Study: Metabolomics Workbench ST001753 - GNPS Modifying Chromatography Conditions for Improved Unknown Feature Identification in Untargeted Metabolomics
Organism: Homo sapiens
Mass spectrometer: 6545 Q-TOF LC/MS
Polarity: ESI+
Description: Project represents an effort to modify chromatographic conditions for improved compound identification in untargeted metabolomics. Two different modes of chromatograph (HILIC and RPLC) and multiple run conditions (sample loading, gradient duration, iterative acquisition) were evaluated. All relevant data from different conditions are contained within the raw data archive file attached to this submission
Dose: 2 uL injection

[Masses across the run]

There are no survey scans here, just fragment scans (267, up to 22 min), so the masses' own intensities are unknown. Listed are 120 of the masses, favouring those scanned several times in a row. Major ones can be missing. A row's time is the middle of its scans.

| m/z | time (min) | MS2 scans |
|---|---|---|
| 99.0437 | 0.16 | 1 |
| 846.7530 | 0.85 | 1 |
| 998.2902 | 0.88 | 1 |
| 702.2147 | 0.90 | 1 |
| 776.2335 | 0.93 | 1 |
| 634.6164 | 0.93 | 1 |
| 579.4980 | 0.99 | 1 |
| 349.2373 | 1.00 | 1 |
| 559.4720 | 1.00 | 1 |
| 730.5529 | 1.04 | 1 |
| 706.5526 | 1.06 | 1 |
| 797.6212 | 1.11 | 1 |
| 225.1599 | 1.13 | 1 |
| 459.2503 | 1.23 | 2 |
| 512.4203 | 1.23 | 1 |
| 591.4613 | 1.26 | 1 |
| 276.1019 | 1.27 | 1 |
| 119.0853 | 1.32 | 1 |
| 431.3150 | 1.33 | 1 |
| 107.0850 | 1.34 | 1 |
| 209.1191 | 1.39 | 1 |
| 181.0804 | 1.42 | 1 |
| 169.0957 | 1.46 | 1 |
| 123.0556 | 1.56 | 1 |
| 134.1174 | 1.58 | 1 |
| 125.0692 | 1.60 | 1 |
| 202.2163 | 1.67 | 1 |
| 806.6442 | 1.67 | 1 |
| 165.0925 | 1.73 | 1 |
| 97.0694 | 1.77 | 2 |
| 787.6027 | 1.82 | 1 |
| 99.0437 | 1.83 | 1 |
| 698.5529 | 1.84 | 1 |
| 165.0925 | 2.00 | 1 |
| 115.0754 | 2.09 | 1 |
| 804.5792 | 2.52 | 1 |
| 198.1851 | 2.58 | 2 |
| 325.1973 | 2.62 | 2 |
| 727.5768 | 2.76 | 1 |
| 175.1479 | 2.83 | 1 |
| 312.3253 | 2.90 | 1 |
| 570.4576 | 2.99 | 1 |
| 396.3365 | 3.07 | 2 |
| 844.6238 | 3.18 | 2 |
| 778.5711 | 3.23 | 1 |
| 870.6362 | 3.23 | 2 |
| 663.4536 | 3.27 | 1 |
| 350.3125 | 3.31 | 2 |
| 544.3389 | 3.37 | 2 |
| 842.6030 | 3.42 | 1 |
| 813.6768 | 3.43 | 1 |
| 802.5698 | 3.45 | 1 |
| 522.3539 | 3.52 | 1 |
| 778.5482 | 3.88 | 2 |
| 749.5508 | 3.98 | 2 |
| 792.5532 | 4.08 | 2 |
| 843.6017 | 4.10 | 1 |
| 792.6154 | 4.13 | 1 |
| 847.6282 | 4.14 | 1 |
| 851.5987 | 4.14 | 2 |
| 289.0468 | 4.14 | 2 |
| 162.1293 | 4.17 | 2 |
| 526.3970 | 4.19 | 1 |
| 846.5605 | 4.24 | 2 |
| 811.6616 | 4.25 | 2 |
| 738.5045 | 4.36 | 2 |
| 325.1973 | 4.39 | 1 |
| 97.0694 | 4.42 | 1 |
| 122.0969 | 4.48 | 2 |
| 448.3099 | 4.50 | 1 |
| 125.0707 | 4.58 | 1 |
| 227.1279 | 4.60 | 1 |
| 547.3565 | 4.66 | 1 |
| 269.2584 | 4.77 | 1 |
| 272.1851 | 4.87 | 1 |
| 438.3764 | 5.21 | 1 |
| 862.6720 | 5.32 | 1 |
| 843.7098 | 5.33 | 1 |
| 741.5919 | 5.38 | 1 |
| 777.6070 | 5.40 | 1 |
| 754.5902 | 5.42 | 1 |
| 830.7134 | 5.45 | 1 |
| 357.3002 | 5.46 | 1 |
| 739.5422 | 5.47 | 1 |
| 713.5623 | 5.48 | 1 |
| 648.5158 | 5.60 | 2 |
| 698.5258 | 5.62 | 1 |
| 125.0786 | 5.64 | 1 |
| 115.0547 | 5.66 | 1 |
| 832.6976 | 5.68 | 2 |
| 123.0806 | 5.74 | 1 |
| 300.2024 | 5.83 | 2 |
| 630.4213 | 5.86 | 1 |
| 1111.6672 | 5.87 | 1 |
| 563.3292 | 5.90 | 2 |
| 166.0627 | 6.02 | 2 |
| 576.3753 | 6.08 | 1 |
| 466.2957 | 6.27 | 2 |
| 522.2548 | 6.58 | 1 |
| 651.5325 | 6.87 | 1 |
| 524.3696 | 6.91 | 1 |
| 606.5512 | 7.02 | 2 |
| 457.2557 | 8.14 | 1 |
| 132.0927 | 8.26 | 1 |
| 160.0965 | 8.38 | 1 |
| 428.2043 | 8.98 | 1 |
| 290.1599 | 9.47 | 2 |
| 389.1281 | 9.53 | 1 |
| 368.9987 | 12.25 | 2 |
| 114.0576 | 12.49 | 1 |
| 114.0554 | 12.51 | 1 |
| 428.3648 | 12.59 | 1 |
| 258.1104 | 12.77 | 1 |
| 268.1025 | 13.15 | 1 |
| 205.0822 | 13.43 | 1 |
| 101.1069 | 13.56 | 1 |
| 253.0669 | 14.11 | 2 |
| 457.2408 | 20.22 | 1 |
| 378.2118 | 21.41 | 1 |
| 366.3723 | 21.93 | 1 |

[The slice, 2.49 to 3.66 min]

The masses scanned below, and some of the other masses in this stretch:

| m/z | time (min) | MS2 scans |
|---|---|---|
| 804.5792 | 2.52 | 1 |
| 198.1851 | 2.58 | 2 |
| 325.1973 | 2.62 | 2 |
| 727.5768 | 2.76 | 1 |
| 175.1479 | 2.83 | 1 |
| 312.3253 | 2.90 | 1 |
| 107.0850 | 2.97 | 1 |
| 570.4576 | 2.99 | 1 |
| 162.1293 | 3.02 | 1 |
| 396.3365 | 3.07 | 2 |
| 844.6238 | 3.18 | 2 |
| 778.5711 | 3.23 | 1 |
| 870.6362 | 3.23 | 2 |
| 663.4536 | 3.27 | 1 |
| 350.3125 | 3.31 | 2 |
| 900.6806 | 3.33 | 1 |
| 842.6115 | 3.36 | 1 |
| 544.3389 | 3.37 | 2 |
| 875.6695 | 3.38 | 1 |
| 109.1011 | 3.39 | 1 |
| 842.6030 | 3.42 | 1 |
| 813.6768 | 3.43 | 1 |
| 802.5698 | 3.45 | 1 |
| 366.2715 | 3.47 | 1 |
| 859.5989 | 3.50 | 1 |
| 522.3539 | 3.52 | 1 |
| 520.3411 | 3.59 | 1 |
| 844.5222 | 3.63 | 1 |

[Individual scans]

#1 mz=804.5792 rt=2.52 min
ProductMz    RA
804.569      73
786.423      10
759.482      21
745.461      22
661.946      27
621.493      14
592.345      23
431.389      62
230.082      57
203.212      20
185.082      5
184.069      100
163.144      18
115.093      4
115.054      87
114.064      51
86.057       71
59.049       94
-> By mass alone: 115.054 C9H7+, 59.049 C3H7O+.

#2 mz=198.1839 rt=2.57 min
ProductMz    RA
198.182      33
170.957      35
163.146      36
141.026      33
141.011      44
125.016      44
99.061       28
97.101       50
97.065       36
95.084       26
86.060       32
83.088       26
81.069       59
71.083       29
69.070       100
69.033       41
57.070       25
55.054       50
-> Tentative composition C12H24NO+.
Peaks: 55.054: C4H7+ loss of C8H17NO | 57.070: C4H9+ loss of C8H15NO | 69.033: C4H5O+ loss of C8H19N | 69.070: C5H9+ loss of C7H15NO | 81.069: C6H9+ loss of C6H15NO | 86.060: C4H8NO+ loss of C8H16 | 95.084: C7H11+ loss of C5H13NO | 97.065: C6H9O+ loss of C6H15N | 97.101: C7H13+ loss of C5H11NO

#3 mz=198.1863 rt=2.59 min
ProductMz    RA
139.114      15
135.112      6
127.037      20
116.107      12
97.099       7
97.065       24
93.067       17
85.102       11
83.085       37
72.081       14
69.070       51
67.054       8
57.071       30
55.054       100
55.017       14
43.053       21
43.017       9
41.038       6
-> Tentative formulas, best first: C12H24NO+ 0.57. The first would be C12H23NO as [M+H]+. If C12H24NO+: fragment formulas: 116.107 C6H14NO+, 97.065 C6H9O+, 85.102 C6H13+, 83.085 C6H11+, 72.081 C4H10N+, 69.070 C5H9+, 67.054 C5H7+, 57.071 C4H9+, 55.054 C4H7+, 55.017 C3H3O+, 43.053 C3H7+, 43.017 C2H3O+, 41.038 C3H5+.

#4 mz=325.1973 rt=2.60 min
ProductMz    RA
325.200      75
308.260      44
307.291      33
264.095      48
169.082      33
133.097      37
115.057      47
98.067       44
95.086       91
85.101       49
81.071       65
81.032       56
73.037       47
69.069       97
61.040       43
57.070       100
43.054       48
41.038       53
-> By mass alone: 133.097 C5H13N2O2+, 95.086 C7H11+, 85.101 C6H13+, 81.071 C6H9+, 69.069 C5H9+, 57.070 C4H9+, 43.054 C3H7+, 41.038 C3H5+.

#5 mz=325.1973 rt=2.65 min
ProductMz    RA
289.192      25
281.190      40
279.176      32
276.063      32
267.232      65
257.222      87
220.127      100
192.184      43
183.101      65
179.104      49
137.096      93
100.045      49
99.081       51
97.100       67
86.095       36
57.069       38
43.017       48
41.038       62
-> By mass alone: 99.081 C6H11O+, 97.100 C7H13+, 57.069 C4H9+, 43.017 C2H3O+, 41.038 C3H5+.

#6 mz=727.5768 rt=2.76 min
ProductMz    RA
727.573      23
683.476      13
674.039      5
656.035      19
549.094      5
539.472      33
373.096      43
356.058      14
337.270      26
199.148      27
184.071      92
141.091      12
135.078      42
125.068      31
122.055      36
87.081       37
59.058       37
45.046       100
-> Fragments are those of a sphingomyelin. Mass fits SM 36:3;O2, C41H79N2O6P, as [M+H]+.
Peaks: 87.081: C5H11O+ | 141.091: C8H13O2+ | 199.148: C15H19+ | 727.573: precursor

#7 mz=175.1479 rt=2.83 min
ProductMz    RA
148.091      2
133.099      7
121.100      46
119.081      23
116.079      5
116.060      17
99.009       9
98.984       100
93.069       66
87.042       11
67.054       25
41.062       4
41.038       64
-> Tentative composition C13H19+. Possibly formed in the source.
Peaks: 41.038: C3H5+ loss of C10H14 | 67.054: C5H7+ loss of C8H12 | 93.069: C7H9+ loss of C6H10 | 121.100: C9H13+ loss of C4H6

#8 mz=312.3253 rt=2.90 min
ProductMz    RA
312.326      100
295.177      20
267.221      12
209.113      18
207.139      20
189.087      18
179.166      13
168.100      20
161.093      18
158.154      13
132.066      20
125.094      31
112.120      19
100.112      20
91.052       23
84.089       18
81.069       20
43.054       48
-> By mass alone: 158.154 C9H20NO+, 100.112 C6H14N+, 43.054 C3H7+.

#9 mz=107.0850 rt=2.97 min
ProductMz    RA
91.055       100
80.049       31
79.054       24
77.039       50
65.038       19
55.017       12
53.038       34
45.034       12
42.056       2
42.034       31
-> Tentative composition C8H11+. This spectrum alone may not be enough to confirm it.
Peaks: 53.038: C4H5+ loss of C4H6 | 65.038: C5H5+ loss of C3H6 | 77.039: C6H5+ loss of C2H6 | 79.054: C6H7+ loss of C2H4 | 91.055: C7H7+ loss of CH4

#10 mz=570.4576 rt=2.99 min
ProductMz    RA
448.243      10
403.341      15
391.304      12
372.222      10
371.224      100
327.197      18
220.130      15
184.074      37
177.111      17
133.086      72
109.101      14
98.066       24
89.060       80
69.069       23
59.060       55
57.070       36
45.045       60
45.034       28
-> By mass alone: 109.101 C8H13+, 89.060 C4H9O2+, 69.069 C5H9+, 59.060 C2H7N2+, 57.070 C4H9+, 45.034 C2H5O+.

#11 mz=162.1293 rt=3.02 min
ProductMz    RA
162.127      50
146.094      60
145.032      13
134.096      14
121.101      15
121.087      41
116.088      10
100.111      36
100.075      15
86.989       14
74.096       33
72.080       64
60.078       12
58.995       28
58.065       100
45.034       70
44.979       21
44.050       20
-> Losses from the precursor: C2H6O to 116.088. By mass alone: 134.096 C9H12N+, 121.101 C9H13+, 100.111 C6H14N+, 74.096 C4H12N+, 72.080 C4H10N+, 58.065 C3H8N+, 44.050 C2H6N+.

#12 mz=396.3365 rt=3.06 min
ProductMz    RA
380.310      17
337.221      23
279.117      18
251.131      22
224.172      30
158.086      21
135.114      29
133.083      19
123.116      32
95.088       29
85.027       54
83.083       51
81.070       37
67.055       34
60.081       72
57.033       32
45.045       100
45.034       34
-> By mass alone: 123.116 C9H15+, 81.070 C6H9+, 67.055 C5H7+, 60.081 C3H10N+, 57.033 C3H5O+, 45.034 C2H5O+.

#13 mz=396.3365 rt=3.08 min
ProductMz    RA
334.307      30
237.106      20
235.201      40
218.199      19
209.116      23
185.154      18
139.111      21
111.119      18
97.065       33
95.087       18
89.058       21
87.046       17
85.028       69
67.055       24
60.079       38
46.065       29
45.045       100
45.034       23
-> By mass alone: 89.058 C4H9O2+, 85.028 C4H5O2+, 46.065 C2H8N+, 45.034 C2H5O+.

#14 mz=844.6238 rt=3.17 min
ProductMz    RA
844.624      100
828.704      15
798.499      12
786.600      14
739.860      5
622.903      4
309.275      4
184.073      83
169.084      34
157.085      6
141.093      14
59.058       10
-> [M+H]+ of PC O-42:8, C50H86NO7P (rule-based lipid annotation).
Peaks: 157.085: C8H13O3+ | 184.073: C5H15NO4P+ | 844.624: precursor

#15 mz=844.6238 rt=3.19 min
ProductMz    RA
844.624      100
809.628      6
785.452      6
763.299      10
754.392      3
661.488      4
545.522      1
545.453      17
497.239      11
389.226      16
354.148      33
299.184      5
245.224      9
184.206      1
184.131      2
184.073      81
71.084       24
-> Level 3: PC O-42:8 | C50H86NO7P | [M+H]+.
Peaks: 184.073: C5H15NO4P+ | 545.453: C35H61O4+ | 844.624: precursor

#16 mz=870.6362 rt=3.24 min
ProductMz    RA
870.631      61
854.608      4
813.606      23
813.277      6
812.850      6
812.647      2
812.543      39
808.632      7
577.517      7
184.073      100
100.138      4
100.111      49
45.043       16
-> Likely the lipid PC 44:7 (C52H90NO8P, [M+H-H2O]+).
Peaks: 100.111: C6H14N+ | 184.073: C5H15NO4P+ | 577.517: C37H69O4+ | 808.632: C51H87NO4P+ loss of CH2O3 | 813.606: C49H84NO6P+• | 854.608: C51H85NO7P+ loss of CH4 | 870.631: precursor

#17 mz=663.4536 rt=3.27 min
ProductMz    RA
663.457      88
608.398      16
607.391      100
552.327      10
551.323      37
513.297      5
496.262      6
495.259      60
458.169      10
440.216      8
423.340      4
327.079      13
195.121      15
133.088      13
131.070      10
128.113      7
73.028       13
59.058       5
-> Tentative composition C42H64O4P+. This spectrum alone may not be enough to confirm it.

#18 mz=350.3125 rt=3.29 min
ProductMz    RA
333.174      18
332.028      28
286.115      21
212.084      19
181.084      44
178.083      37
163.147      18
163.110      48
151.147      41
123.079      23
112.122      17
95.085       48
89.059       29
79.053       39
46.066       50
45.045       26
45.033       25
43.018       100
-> By mass alone: 95.085 C7H11+, 89.059 C4H9O2+, 46.066 C2H8N+, 45.033 C2H5O+, 43.018 C2H3O+.

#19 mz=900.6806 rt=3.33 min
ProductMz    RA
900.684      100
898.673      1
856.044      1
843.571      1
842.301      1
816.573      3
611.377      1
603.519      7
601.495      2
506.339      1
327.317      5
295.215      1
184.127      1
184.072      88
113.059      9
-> Tentative composition C54H95NO7P+.
Peaks: 113.059: C6H9O2+ | 184.072: C5H15NO4P+ | 900.684: precursor

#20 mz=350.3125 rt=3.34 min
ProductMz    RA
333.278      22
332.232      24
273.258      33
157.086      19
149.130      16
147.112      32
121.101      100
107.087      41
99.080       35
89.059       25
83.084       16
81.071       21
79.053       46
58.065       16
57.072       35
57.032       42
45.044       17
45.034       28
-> By mass alone: 147.112 C6H15N2O2+, 121.101 C9H13+, 107.087 C8H11+, 89.059 C4H9O2+, 81.071 C6H9+, 58.065 C3H8N+, 45.034 C2H5O+.

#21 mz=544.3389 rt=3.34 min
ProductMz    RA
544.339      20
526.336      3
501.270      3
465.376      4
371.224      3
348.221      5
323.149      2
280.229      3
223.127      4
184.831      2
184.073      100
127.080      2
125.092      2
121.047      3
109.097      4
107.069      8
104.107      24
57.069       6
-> Fragments are those of a lysophosphatidylcholine. Mass fits LPC 20:4, C28H50NO7P, as [M+H]+. The chain is known only by its carbons and double bonds.
Peaks: 57.069: C4H9+ | 104.107: C5H14NO+ | 184.073: C5H15NO4P+ | 544.339: precursor

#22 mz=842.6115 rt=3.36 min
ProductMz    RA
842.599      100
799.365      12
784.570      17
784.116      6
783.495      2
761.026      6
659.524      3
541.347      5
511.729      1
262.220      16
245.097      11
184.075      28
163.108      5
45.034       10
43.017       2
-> By mass alone: 45.034 C2H5O+, 43.017 C2H3O+.

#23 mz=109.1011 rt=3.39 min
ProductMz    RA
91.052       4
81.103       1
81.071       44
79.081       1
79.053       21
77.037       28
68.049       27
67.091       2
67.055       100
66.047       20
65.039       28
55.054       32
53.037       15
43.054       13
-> Composition C8H13+; not identified further.

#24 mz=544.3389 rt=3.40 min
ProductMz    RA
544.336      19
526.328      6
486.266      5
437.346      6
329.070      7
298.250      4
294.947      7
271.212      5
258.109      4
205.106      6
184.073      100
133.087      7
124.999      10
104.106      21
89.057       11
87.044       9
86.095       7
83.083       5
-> Lipid: LPC 20:4 (C28H50NO7P, [M+H]+). Double-bond position and branching are not determined.
Peaks: 86.095: C5H12N+ | 87.044: C4H7O2+ | 104.106: C5H14NO+ | 124.999: C2H6O4P+ | 184.073: C5H15NO4P+ | 526.328: C28H49NO6P+ loss of H2O | 544.336: precursor

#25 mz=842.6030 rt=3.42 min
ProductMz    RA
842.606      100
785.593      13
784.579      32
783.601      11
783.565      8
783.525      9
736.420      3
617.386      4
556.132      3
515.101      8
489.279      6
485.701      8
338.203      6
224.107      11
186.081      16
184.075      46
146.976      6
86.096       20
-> Composition C48H86NNaO7P+; not identified further. Class: Glycerophospholipids. This ion alone may not settle the call.
Peaks: 86.096: C5H12N+ | 184.075: C12H10NO+ | 224.107: C15H14NO+ | 783.525: C45H77NaO7P+ loss of C3H9N | 783.601: C47H85NaO5P+ loss of CHNO2 | 784.579: C48H81O6P+• | 842.606: precursor

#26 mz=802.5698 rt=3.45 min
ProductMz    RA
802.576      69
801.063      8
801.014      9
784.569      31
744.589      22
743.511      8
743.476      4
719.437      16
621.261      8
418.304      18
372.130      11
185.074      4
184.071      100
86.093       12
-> Composition C45H82NNaO7P+; not identified further. Class: Glycerophospholipids. This ion alone may not settle the call.
Peaks: 418.304: C20H46NNaO4P+ | 802.576: precursor

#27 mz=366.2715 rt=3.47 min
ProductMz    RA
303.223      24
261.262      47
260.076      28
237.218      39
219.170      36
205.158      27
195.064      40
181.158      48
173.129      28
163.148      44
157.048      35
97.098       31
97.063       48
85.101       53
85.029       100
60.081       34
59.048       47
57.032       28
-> By mass alone: 163.148 C12H19+, 85.101 C6H13+, 85.029 C4H5O2+, 60.081 C3H10N+, 59.048 C3H7O+.

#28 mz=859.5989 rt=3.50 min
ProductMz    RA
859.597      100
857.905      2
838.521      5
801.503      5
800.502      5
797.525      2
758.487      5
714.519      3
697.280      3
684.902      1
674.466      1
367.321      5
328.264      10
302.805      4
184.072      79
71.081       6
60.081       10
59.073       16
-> A weak lead: PE 44:9, C49H80NO8P, [M+NH4]+.
Peaks: 60.081: C3H10N+ | 328.264: C22H34NO+ | 859.597: precursor

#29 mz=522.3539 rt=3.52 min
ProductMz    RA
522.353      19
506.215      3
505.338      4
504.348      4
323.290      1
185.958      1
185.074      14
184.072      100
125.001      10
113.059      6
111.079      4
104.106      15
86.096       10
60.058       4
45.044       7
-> Lipid: LPC 18:1 (C26H52NO7P, [M+H]+). The chain is known only by its carbons and double bonds.
Peaks: 86.096: C5H12N+ | 104.106: C5H14NO+ | 111.079: C7H11O+ | 113.059: C6H9O2+ | 184.072: C5H15NO4P+ | 522.353: precursor

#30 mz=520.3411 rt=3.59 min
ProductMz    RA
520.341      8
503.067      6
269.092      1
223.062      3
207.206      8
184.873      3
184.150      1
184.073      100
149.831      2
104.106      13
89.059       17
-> Fragments are those of a lysophosphatidylcholine. Mass fits LPC 18:2, C26H50NO7P, as [M+H]+.
Peaks: 104.106: C5H14NO+ | 184.073: C5H15NO4P+ | 520.341: precursor

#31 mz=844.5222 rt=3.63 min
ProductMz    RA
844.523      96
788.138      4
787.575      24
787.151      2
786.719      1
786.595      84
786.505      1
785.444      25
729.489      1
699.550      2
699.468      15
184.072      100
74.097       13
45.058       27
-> Losses from the precursor: C3H9N to 785.444. By mass alone: 74.097 C4H12N+.

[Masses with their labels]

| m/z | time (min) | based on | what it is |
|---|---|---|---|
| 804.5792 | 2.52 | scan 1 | unknown |
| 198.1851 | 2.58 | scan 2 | tentatively C12H24NO+ |
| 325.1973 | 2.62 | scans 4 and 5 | unknown |
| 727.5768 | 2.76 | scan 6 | SM 36:3;O2, C41H79N2O6P [M+H]+ |
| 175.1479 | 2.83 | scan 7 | tentatively C13H19+ |
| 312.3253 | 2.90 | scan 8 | unknown |
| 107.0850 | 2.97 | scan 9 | tentatively C8H11+ |
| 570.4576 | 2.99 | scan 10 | unknown |
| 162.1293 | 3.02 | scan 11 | unknown |
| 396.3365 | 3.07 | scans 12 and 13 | unknown |
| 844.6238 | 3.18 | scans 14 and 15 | PC O-42:8, C50H86NO7P [M+H]+ |
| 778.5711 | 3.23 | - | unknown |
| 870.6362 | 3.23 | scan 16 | likely PC 44:7, C52H90NO8P [M+H-H2O]+ |
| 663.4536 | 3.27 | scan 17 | tentatively C42H64O4P+ |
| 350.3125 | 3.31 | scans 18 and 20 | unknown |
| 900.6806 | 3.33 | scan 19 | tentatively C54H95NO7P+ |
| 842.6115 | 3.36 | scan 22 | unknown |
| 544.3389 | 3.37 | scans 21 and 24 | LPC 20:4, C28H50NO7P [M+H]+ |
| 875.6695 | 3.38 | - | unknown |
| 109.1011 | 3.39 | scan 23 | probably C8H13+ |
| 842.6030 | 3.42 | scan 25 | probably C48H86NNaO7P+ |
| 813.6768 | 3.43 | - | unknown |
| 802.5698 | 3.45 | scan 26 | probably C45H82NNaO7P+ |
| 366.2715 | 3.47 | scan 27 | unknown |
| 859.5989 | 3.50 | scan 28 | tentatively PE 44:9, C49H80NO8P [M+NH4]+ |
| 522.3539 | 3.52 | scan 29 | LPC 18:1, C26H52NO7P [M+H]+ |
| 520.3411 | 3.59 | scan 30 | LPC 18:2, C26H50NO7P [M+H]+ |
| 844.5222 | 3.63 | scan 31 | unknown |